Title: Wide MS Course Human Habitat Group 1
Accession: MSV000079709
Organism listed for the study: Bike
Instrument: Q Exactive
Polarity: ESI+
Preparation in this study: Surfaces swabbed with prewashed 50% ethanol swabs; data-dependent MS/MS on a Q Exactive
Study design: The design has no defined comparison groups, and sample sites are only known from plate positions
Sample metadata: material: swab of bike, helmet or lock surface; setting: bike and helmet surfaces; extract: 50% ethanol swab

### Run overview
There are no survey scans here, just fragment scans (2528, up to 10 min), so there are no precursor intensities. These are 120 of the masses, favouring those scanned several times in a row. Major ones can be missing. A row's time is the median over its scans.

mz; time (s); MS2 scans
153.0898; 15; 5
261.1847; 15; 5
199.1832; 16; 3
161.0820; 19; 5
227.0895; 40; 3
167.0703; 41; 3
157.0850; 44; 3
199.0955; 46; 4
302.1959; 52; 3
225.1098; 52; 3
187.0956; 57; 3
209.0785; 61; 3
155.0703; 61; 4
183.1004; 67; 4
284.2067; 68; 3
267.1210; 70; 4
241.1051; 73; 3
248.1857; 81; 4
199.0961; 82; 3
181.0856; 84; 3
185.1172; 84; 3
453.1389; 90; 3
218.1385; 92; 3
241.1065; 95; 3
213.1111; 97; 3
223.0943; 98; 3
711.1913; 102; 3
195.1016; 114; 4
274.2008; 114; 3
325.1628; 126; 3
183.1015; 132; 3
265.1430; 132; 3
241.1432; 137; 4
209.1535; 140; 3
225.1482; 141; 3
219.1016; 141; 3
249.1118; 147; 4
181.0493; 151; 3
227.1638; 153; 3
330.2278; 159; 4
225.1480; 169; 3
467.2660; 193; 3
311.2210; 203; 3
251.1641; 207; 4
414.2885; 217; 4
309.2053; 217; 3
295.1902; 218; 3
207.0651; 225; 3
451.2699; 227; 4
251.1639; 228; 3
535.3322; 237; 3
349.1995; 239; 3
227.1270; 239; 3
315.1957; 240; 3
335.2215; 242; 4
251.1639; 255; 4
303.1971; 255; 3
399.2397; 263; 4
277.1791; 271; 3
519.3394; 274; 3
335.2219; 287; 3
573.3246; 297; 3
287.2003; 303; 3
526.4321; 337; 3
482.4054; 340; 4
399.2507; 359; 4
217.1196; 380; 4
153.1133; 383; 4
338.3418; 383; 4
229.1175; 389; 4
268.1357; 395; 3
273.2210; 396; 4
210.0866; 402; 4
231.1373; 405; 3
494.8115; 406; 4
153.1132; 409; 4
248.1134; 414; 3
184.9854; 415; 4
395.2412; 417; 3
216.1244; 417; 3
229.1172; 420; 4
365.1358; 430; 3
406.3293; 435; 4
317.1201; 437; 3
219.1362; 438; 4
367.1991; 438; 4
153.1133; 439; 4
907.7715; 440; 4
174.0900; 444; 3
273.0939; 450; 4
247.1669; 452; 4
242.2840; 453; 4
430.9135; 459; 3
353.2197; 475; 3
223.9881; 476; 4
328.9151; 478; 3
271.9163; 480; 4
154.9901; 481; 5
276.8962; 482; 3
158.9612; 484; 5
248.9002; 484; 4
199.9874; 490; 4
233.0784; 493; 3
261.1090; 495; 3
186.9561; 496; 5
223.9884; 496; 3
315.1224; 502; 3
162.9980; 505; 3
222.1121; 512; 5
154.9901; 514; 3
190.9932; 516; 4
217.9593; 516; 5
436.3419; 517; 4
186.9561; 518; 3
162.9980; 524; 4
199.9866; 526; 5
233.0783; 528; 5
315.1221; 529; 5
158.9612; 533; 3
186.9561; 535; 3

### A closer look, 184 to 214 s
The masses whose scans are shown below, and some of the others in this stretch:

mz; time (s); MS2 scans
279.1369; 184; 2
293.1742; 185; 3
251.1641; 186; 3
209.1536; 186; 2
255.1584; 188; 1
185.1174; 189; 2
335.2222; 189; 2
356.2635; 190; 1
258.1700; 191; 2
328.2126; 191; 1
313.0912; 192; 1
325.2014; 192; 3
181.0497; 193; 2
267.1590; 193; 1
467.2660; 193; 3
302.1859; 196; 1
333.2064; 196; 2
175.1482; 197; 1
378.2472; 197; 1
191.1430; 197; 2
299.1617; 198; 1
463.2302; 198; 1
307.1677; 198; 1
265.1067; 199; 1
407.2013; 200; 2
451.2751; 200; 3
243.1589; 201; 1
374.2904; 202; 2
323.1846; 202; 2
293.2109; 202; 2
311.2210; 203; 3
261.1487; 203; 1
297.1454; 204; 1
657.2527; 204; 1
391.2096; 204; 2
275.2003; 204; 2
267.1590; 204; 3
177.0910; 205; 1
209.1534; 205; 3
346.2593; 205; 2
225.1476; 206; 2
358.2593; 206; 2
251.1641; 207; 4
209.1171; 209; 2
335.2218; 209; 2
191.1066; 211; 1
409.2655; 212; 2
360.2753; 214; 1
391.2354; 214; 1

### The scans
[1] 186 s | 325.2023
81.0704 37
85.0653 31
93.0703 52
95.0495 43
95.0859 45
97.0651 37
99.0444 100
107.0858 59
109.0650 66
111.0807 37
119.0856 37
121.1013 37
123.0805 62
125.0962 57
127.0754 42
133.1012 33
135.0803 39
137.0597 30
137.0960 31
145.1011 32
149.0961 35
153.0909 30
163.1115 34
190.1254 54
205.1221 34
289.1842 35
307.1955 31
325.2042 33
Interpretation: Likely formula C18H28O5 ([M+H]+, ion C18H29O5+).
Annotated peaks: m/z 81.0704 C6H9+ | m/z 85.0653 C5H9O+ | m/z 93.0703 C7H9+ | m/z 95.0495 C6H7O+ | m/z 95.0859 C7H11+ | m/z 97.0651 C6H9O+ | m/z 99.0444 C5H7O2+ | m/z 107.0858 C8H11+ | m/z 109.0650 C7H9O+ | m/z 111.0807 C7H11O+ | m/z 119.0856 C9H11+ | m/z 127.0754 C7H11O2+ | m/z 137.0597 C8H9O2+ | m/z 137.0960 C9H13O+ | m/z 145.1011 C11H13+ | m/z 153.0909 C9H13O2+ | m/z 163.1115 C11H15O+ | m/z 205.1221 C13H17O2+ | m/z 325.2042 precursor

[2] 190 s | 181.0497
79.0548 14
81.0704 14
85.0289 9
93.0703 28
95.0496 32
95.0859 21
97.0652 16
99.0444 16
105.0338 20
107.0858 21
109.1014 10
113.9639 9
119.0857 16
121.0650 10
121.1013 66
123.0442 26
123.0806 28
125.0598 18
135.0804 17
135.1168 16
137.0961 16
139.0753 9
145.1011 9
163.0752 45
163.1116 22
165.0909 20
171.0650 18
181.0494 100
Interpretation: The ion is C9H9O4+. Some main peaks are unassigned, so the spectrum may be mixed.

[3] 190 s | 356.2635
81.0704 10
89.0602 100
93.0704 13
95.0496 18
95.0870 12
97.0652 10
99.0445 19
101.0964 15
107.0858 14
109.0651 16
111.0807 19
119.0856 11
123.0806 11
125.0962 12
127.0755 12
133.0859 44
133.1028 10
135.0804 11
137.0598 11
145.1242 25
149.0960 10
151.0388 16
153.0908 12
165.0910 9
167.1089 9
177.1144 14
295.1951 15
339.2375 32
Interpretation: Precursor loses NH3 to 339.2375. Low-mass fragments fit 127.0755 C7H11O2+, 119.0856 C9H11+, 111.0807 C7H11O+, 109.0651 C7H9O+, 107.0858 C8H11+, 101.0964 C6H13O+, 99.0445 C5H7O2+, 97.0652 C6H9O+, 95.0496 C6H7O+, 93.0704 C7H9+, 89.0602 C4H9O2+, 81.0704 C6H9+.

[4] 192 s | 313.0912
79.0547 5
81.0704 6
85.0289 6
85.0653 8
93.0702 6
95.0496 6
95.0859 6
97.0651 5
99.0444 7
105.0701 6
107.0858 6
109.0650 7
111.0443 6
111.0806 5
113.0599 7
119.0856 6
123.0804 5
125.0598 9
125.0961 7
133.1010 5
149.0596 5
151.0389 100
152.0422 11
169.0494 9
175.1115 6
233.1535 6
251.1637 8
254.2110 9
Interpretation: The ion is C14H17O8+.
Annotated peaks: m/z 79.0547 C6H7+ | m/z 81.0704 C6H9+ | m/z 85.0289 C4H5O2+ | m/z 85.0653 C5H9O+ | m/z 93.0702 C7H9+ | m/z 95.0496 C6H7O+ | m/z 95.0859 C7H11+ | m/z 97.0651 C6H9O+ | m/z 99.0444 C5H7O2+ | m/z 105.0701 C8H9+ | m/z 107.0858 C8H11+ | m/z 109.0650 C7H9O+ | m/z 111.0443 C6H7O2+ | m/z 111.0806 C7H11O+ | m/z 113.0599 C6H9O2+ | m/z 119.0856 C9H11+ | m/z 125.0598 C7H9O2+ | m/z 149.0596 C9H9O2+ | m/z 151.0389 C8H7O3+ | m/z 169.0494 C8H9O4+

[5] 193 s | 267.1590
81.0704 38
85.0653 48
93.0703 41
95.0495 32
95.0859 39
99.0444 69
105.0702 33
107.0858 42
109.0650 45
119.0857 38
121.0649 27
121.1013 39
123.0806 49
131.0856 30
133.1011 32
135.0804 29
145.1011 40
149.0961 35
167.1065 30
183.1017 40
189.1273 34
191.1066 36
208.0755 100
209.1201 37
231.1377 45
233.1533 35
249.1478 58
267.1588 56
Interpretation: The ion is C15H23O4+.
Annotated peaks: m/z 81.0704 C6H9+ | m/z 85.0653 C5H9O+ | m/z 93.0703 C7H9+ | m/z 95.0495 C6H7O+ | m/z 95.0859 C7H11+ | m/z 99.0444 C5H7O2+ | m/z 105.0702 C8H9+ | m/z 107.0858 C8H11+ | m/z 109.0650 C7H9O+ | m/z 119.0857 C9H11+ | m/z 121.0649 C8H9O+ | m/z 131.0856 C10H11+ | m/z 145.1011 C11H13+ | m/z 167.1065 C10H15O2+ | m/z 183.1017 C10H15O3+ (loss of C5H8O) | m/z 189.1273 C13H17O+ (loss of C2H6O3) | m/z 191.1066 C12H15O2+ (loss of C3H8O2) | m/z 231.1377 C15H19O2+ (loss of 2 H2O) | m/z 249.1478 C15H21O3+ (loss of H2O) | m/z 267.1588 precursor

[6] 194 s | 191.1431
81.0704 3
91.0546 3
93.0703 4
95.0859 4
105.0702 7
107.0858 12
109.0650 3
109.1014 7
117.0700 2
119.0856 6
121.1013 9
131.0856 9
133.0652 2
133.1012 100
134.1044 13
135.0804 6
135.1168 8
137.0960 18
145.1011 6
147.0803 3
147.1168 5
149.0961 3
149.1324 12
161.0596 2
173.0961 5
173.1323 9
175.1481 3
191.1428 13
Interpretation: The ion is C13H19O+.
Annotated peaks: m/z 105.0702 C8H9+ (loss of C5H10O) | m/z 107.0858 C8H11+ (loss of C5H8O) | m/z 109.1014 C8H13+ (loss of C5H6O) | m/z 119.0856 C9H11+ (loss of C4H8O) | m/z 131.0856 C10H11+ (loss of C3H8O) | m/z 135.1168 C10H15+ (loss of C3H4O) | m/z 137.0960 C9H13O+ (loss of C4H6) | m/z 145.1011 C11H13+ (loss of C2H6O) | m/z 147.1168 C11H15+ (loss of C2H4O) | m/z 149.1324 C11H17+ (loss of C2H2O) | m/z 173.1323 C13H17+ (loss of H2O) | m/z 191.1428 precursor

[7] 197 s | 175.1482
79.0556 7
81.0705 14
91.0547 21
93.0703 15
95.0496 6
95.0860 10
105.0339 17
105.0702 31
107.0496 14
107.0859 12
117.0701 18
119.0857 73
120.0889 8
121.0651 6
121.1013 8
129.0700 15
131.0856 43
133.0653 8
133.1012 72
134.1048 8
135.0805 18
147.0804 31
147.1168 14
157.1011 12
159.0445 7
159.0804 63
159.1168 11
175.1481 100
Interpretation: The ion is C13H19+.
Annotated peaks: m/z 81.0705 C6H9+ (loss of C7H10) | m/z 91.0547 C7H7+ (loss of C6H12) | m/z 93.0703 C7H9+ (loss of C6H10) | m/z 95.0860 C7H11+ (loss of C6H8) | m/z 105.0702 C8H9+ (loss of C5H10) | m/z 107.0859 C8H11+ (loss of C5H8) | m/z 117.0701 C9H9+ (loss of C4H10) | m/z 119.0857 C9H11+ (loss of C4H8) | m/z 131.0856 C10H11+ (loss of C3H8) | m/z 147.1168 C11H15+ (loss of C2H4) | m/z 159.1168 C12H15+ (loss of CH4) | m/z 175.1481 precursor

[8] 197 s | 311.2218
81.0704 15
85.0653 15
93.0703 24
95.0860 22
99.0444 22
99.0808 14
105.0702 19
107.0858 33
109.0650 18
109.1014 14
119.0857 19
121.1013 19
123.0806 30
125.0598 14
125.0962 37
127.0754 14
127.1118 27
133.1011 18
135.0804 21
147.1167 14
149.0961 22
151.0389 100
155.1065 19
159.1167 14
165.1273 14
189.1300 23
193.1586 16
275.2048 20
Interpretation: The ion is C18H31O4+.
Annotated peaks: m/z 81.0704 C6H9+ | m/z 85.0653 C5H9O+ | m/z 93.0703 C7H9+ | m/z 95.0860 C7H11+ | m/z 99.0444 C5H7O2+ | m/z 99.0808 C6H11O+ | m/z 105.0702 C8H9+ | m/z 107.0858 C8H11+ | m/z 109.0650 C7H9O+ | m/z 109.1014 C8H13+ | m/z 119.0857 C9H11+ | m/z 125.0598 C7H9O2+ | m/z 127.0754 C7H11O2+ | m/z 127.1118 C8H15O+ | m/z 147.1167 C11H15+ | m/z 151.0389 C8H7O3+ | m/z 155.1065 C9H15O2+ | m/z 159.1167 C12H15+ | m/z 165.1273 C11H17O+ | m/z 193.1586 C13H21O+

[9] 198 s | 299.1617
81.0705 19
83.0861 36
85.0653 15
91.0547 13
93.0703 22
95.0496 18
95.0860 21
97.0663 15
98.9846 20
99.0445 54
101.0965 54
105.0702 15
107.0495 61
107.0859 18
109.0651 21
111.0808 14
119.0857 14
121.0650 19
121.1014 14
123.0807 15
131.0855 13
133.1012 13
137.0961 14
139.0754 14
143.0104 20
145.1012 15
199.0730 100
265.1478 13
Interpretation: The ion is C17H24NaO3+. This ion alone may not settle the call.
Annotated peaks: m/z 81.0705 C6H9+ | m/z 83.0861 C6H11+ | m/z 85.0653 C5H9O+ | m/z 91.0547 C7H7+ | m/z 93.0703 C7H9+ | m/z 95.0496 C6H7O+ | m/z 95.0860 C7H11+ | m/z 99.0445 C5H7O2+ | m/z 101.0965 C6H13O+ | m/z 105.0702 C8H9+ | m/z 107.0495 C7H7O+ | m/z 107.0859 C8H11+ | m/z 109.0651 C7H9O+ | m/z 111.0808 C7H11O+ | m/z 119.0857 C9H11+ | m/z 121.0650 C8H9O+ | m/z 131.0855 C10H11+ | m/z 137.0961 C9H13O+ | m/z 139.0754 C8H11O2+ | m/z 143.0104 C7H4NaO2+ | m/z 145.1012 C11H13+ | m/z 199.0730 C11H12NaO2+

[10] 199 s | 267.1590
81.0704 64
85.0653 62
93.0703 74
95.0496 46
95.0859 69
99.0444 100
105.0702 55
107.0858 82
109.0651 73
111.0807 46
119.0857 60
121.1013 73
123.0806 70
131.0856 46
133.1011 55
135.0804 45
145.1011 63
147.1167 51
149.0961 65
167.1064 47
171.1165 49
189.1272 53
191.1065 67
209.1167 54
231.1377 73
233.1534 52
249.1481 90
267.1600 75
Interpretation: Tentative composition C15H23O4+.
Annotated peaks: m/z 81.0704 C6H9+ | m/z 85.0653 C5H9O+ | m/z 93.0703 C7H9+ | m/z 95.0496 C6H7O+ | m/z 95.0859 C7H11+ | m/z 99.0444 C5H7O2+ | m/z 105.0702 C8H9+ | m/z 107.0858 C8H11+ | m/z 109.0651 C7H9O+ | m/z 111.0807 C7H11O+ | m/z 119.0857 C9H11+ | m/z 131.0856 C10H11+ | m/z 145.1011 C11H13+ | m/z 147.1167 C11H15+ | m/z 167.1064 C10H15O2+ | m/z 171.1165 C13H15+ | m/z 189.1272 C13H17O+ (loss of C2H6O3) | m/z 191.1065 C12H15O2+ (loss of C3H8O2) | m/z 209.1167 C12H17O3+ (loss of C3H6O) | m/z 231.1377 C15H19O2+ (loss of 2 H2O) | m/z 249.1481 C15H21O3+ (loss of H2O) | m/z 267.1600 precursor

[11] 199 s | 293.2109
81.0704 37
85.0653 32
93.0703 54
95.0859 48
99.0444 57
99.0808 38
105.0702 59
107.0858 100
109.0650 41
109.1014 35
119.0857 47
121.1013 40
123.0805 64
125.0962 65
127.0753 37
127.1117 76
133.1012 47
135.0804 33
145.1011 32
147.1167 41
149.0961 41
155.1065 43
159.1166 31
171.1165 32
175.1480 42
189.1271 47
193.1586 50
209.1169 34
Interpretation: The ion is C18H29O3+.
Annotated peaks: m/z 81.0704 C6H9+ | m/z 85.0653 C5H9O+ | m/z 93.0703 C7H9+ | m/z 95.0859 C7H11+ | m/z 99.0444 C5H7O2+ | m/z 99.0808 C6H11O+ | m/z 105.0702 C8H9+ | m/z 107.0858 C8H11+ | m/z 109.0650 C7H9O+ | m/z 109.1014 C8H13+ | m/z 119.0857 C9H11+ | m/z 127.0753 C7H11O2+ | m/z 127.1117 C8H15O+ | m/z 145.1011 C11H13+ | m/z 147.1167 C11H15+ | m/z 155.1065 C9H15O2+ | m/z 159.1166 C12H15+ | m/z 175.1480 C13H19+ | m/z 189.1271 C13H17O+ | m/z 193.1586 C13H21O+ | m/z 209.1169 C12H17O3+ (loss of C6H12)

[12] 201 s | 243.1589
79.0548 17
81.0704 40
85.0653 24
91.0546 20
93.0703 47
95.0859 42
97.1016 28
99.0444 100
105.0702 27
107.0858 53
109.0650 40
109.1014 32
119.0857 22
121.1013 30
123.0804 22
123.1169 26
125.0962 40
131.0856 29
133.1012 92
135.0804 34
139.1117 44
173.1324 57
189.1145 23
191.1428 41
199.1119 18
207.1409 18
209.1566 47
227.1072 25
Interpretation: Likely formula C13H22O4 ([M+H]+, ion C13H23O4+).
Annotated peaks: m/z 79.0548 C6H7+ | m/z 81.0704 C6H9+ | m/z 85.0653 C5H9O+ | m/z 91.0546 C7H7+ | m/z 93.0703 C7H9+ | m/z 95.0859 C7H11+ | m/z 97.1016 C7H13+ | m/z 99.0444 C5H7O2+ | m/z 105.0702 C8H9+ | m/z 107.0858 C8H11+ | m/z 109.0650 C7H9O+ | m/z 109.1014 C8H13+ | m/z 119.0857 C9H11+ | m/z 123.1169 C9H15+ | m/z 131.0856 C10H11+ | m/z 139.1117 C9H15O+

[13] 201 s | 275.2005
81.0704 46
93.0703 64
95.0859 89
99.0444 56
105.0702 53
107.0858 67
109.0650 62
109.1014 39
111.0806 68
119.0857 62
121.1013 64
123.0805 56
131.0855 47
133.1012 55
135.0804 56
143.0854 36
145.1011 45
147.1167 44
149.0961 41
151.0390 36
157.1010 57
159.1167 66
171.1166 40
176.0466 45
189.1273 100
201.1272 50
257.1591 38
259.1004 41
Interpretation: The ion is C18H27O2+.
Annotated peaks: m/z 81.0704 C6H9+ | m/z 93.0703 C7H9+ | m/z 95.0859 C7H11+ | m/z 99.0444 C5H7O2+ | m/z 105.0702 C8H9+ | m/z 107.0858 C8H11+ | m/z 109.0650 C7H9O+ | m/z 109.1014 C8H13+ | m/z 111.0806 C7H11O+ | m/z 119.0857 C9H11+ | m/z 131.0855 C10H11+ | m/z 143.0854 C11H11+ | m/z 145.1011 C11H13+ | m/z 147.1167 C11H15+ | m/z 157.1010 C12H13+ | m/z 159.1167 C12H15+ | m/z 171.1166 C13H15+ | m/z 189.1273 C13H17O+ (loss of C5H10O) | m/z 201.1272 C14H17O+ (loss of C4H10O)

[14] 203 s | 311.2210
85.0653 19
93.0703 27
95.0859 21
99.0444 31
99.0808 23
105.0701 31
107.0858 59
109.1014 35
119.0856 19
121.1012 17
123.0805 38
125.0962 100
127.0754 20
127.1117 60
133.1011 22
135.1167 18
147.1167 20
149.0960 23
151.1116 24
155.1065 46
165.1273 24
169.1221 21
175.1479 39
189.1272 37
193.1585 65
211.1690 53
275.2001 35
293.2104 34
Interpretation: The ion is C18H31O4+.
Annotated peaks: m/z 85.0653 C5H9O+ | m/z 93.0703 C7H9+ | m/z 95.0859 C7H11+ | m/z 99.0444 C5H7O2+ | m/z 99.0808 C6H11O+ | m/z 105.0701 C8H9+ | m/z 107.0858 C8H11+ | m/z 109.1014 C8H13+ | m/z 119.0856 C9H11+ | m/z 127.0754 C7H11O2+ | m/z 127.1117 C8H15O+ | m/z 135.1167 C10H15+ | m/z 147.1167 C11H15+ | m/z 151.1116 C10H15O+ | m/z 155.1065 C9H15O2+ | m/z 165.1273 C11H17O+ | m/z 169.1221 C10H17O2+ | m/z 175.1479 C13H19+ | m/z 193.1585 C13H21O+ | m/z 211.1690 C13H23O2+ | m/z 275.2001 C18H27O2+ (loss of 2 H2O) | m/z 293.2104 C18H29O3+ (loss of H2O)

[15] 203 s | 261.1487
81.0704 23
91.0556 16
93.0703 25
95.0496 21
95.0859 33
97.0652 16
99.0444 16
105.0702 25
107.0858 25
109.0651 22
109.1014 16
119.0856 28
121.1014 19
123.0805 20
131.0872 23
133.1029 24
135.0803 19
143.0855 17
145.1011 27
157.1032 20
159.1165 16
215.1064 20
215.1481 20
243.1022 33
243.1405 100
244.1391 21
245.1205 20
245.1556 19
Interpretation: The ion is C16H21O3+.
Annotated peaks: m/z 81.0704 C6H9+ | m/z 93.0703 C7H9+ | m/z 95.0496 C6H7O+ | m/z 95.0859 C7H11+ | m/z 97.0652 C6H9O+ | m/z 99.0444 C5H7O2+ | m/z 105.0702 C8H9+ | m/z 107.0858 C8H11+ | m/z 109.0651 C7H9O+ | m/z 109.1014 C8H13+ | m/z 119.0856 C9H11+ | m/z 143.0855 C11H11+ | m/z 145.1011 C11H13+ | m/z 159.1165 C12H15+ | m/z 215.1064 C14H15O2+ (loss of C2H6O)

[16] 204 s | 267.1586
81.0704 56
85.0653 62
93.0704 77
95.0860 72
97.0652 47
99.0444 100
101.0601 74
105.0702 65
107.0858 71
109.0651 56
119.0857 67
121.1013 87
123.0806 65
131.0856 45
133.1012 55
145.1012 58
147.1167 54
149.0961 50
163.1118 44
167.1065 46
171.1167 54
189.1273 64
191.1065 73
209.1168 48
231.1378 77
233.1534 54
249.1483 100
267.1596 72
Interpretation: The ion is C15H23O4+.
Annotated peaks: m/z 81.0704 C6H9+ | m/z 85.0653 C5H9O+ | m/z 93.0704 C7H9+ | m/z 95.0860 C7H11+ | m/z 97.0652 C6H9O+ | m/z 99.0444 C5H7O2+ | m/z 101.0601 C5H9O2+ | m/z 105.0702 C8H9+ | m/z 107.0858 C8H11+ | m/z 109.0651 C7H9O+ | m/z 119.0857 C9H11+ | m/z 131.0856 C10H11+ | m/z 145.1012 C11H13+ | m/z 147.1167 C11H15+ | m/z 163.1118 C11H15O+ | m/z 167.1065 C10H15O2+ | m/z 171.1167 C13H15+ | m/z 189.1273 C13H17O+ (loss of C2H6O3) | m/z 191.1065 C12H15O2+ (loss of C3H8O2) | m/z 209.1168 C12H17O3+ (loss of C3H6O) | m/z 231.1378 C15H19O2+ (loss of 2 H2O) | m/z 249.1483 C15H21O3+ (loss of H2O) | m/z 267.1596 precursor

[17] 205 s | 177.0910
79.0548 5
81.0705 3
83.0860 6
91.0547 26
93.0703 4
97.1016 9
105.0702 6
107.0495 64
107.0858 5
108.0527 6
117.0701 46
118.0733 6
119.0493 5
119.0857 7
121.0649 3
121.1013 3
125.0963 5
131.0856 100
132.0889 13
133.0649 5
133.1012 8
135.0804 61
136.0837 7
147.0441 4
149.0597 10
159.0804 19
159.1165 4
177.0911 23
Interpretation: The ion is C11H13O2+.
Annotated peaks: m/z 79.0548 C6H7+ (loss of C5H6O2) | m/z 91.0547 C7H7+ (loss of C4H6O2) | m/z 93.0703 C7H9+ (loss of C4H4O2) | m/z 105.0702 C8H9+ (loss of C3H4O2) | m/z 107.0495 C7H7O+ (loss of C4H6O) | m/z 107.0858 C8H11+ (loss of C3H2O2) | m/z 117.0701 C9H9+ (loss of C2H4O2) | m/z 119.0493 C8H7O+ (loss of C3H6O) | m/z 119.0857 C9H11+ (loss of C2H2O2) | m/z 131.0856 C10H11+ (loss of CH2O2) | m/z 133.0649 C9H9O+ (loss of C2H4O) | m/z 147.0441 C9H7O2+ (loss of C2H6) | m/z 149.0597 C9H9O2+ (loss of C2H4) | m/z 159.0804 C11H11O+ (loss of H2O) | m/z 177.0911 precursor

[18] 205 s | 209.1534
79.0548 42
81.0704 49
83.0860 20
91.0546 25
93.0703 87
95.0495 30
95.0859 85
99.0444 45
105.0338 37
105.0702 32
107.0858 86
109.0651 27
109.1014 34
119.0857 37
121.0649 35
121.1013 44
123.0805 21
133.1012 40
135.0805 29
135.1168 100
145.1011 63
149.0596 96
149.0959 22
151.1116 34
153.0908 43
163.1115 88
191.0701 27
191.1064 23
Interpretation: The ion is C13H21O2+.
Annotated peaks: m/z 79.0548 C6H7+ | m/z 81.0704 C6H9+ | m/z 83.0860 C6H11+ | m/z 91.0546 C7H7+ | m/z 93.0703 C7H9+ | m/z 95.0495 C6H7O+ | m/z 95.0859 C7H11+ | m/z 99.0444 C5H7O2+ | m/z 105.0338 C7H5O+ | m/z 105.0702 C8H9+ | m/z 107.0858 C8H11+ | m/z 109.0651 C7H9O+ | m/z 109.1014 C8H13+ | m/z 119.0857 C9H11+ (loss of C4H10O2) | m/z 121.0649 C8H9O+ (loss of C5H12O) | m/z 135.1168 C10H15+ (loss of C3H6O2) | m/z 145.1011 C11H13+ | m/z 151.1116 C10H15O+ (loss of C3H6O) | m/z 153.0908 C9H13O2+ (loss of C4H8) | m/z 163.1115 C11H15O+ (loss of C2H6O)

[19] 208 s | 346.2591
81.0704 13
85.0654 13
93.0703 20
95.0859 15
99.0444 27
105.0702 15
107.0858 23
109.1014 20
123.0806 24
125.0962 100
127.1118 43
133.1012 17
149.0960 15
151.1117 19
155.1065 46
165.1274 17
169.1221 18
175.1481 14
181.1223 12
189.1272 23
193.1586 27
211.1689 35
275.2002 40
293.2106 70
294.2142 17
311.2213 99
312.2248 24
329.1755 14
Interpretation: Likely formula C18H32O5 ([M+NH4]+, ion C18H36NO5+).
Annotated peaks: m/z 81.0704 C6H9+ | m/z 85.0654 C5H9O+ | m/z 93.0703 C7H9+ | m/z 95.0859 C7H11+ | m/z 99.0444 C5H7O2+ | m/z 105.0702 C8H9+ | m/z 107.0858 C8H11+ | m/z 109.1014 C8H13+ | m/z 127.1118 C8H15O+ | m/z 151.1117 C10H15O+ | m/z 155.1065 C9H15O2+ | m/z 165.1274 C11H17O+ | m/z 169.1221 C10H17O2+ | m/z 175.1481 C13H19+ | m/z 181.1223 C11H17O2+ | m/z 189.1272 C13H17O+ | m/z 211.1689 C13H23O2+ | m/z 275.2002 C18H27O2+ | m/z 293.2106 C18H29O3+ (loss of 2 H2O + NH3) | m/z 311.2213 C18H31O4+ (loss of H2O + NH3)

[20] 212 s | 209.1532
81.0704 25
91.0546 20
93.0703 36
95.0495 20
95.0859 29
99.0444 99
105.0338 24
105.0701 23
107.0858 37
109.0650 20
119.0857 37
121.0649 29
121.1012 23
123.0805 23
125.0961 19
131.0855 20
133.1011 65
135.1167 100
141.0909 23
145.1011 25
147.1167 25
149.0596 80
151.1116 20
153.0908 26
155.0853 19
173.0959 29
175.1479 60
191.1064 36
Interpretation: The ion is C13H21O2+.
Annotated peaks: m/z 81.0704 C6H9+ | m/z 91.0546 C7H7+ | m/z 93.0703 C7H9+ | m/z 95.0495 C6H7O+ | m/z 95.0859 C7H11+ | m/z 99.0444 C5H7O2+ | m/z 105.0338 C7H5O+ | m/z 105.0701 C8H9+ | m/z 107.0858 C8H11+ | m/z 109.0650 C7H9O+ | m/z 119.0857 C9H11+ (loss of C4H10O2) | m/z 121.0649 C8H9O+ (loss of C5H12O) | m/z 131.0855 C10H11+ | m/z 135.1167 C10H15+ (loss of C3H6O2) | m/z 141.0909 C8H13O2+ (loss of C5H8) | m/z 145.1011 C11H13+ | m/z 147.1167 C11H15+ (loss of C2H6O2) | m/z 151.1116 C10H15O+ (loss of C3H6O) | m/z 153.0908 C9H13O2+ (loss of C4H8)

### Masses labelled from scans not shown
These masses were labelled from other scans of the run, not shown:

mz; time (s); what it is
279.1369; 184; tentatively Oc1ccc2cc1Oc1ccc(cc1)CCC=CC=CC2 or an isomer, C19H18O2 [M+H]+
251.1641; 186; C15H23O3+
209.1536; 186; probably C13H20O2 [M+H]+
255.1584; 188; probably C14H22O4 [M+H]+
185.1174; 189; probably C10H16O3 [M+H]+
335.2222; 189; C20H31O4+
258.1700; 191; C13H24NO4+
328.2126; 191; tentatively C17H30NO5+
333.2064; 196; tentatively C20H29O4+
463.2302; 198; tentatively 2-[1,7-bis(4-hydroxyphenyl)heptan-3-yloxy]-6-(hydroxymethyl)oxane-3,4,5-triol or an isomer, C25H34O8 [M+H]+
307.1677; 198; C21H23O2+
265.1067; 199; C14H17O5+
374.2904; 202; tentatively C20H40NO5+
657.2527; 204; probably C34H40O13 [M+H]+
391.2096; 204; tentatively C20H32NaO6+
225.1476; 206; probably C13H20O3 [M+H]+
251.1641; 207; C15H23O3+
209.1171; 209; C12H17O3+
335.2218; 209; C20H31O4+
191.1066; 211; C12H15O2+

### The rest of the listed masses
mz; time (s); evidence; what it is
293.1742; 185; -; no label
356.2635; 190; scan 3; no label
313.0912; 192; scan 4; C14H17O8+
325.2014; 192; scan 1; probably C18H28O5 [M+H]+
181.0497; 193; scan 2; probably C9H9O4+ (the spectrum may be mixed)
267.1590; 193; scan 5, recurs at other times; C15H23O4+ (perhaps background, or a peak's tail)
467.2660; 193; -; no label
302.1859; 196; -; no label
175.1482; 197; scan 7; C13H19+
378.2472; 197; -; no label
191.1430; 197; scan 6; C13H19O+
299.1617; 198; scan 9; probably C17H24NaO3+
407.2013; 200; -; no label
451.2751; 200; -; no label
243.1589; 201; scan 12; probably C13H22O4 [M+H]+
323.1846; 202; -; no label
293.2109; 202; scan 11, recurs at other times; C18H29O3+ (perhaps background, or a peak's tail)
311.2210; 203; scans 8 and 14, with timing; probably [M+H-H2O]+ of the molecule that gives 346.2593 (C18H32O5)
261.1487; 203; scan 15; C16H21O3+
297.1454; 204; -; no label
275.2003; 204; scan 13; C18H27O2+
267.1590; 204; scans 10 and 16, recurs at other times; tentatively C15H23O4+ (perhaps background, or a peak's tail)
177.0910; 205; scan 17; C11H13O2+
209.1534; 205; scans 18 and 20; C13H21O2+
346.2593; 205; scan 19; probably C18H32O5 [M+NH4]+
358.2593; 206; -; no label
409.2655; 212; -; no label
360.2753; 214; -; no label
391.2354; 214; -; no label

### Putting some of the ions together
- At 205 s, 2 masses probably come from one molecule, C18H32O5: 346.2593 [M+NH4]+ and 311.2210 [M+H-H2O]+.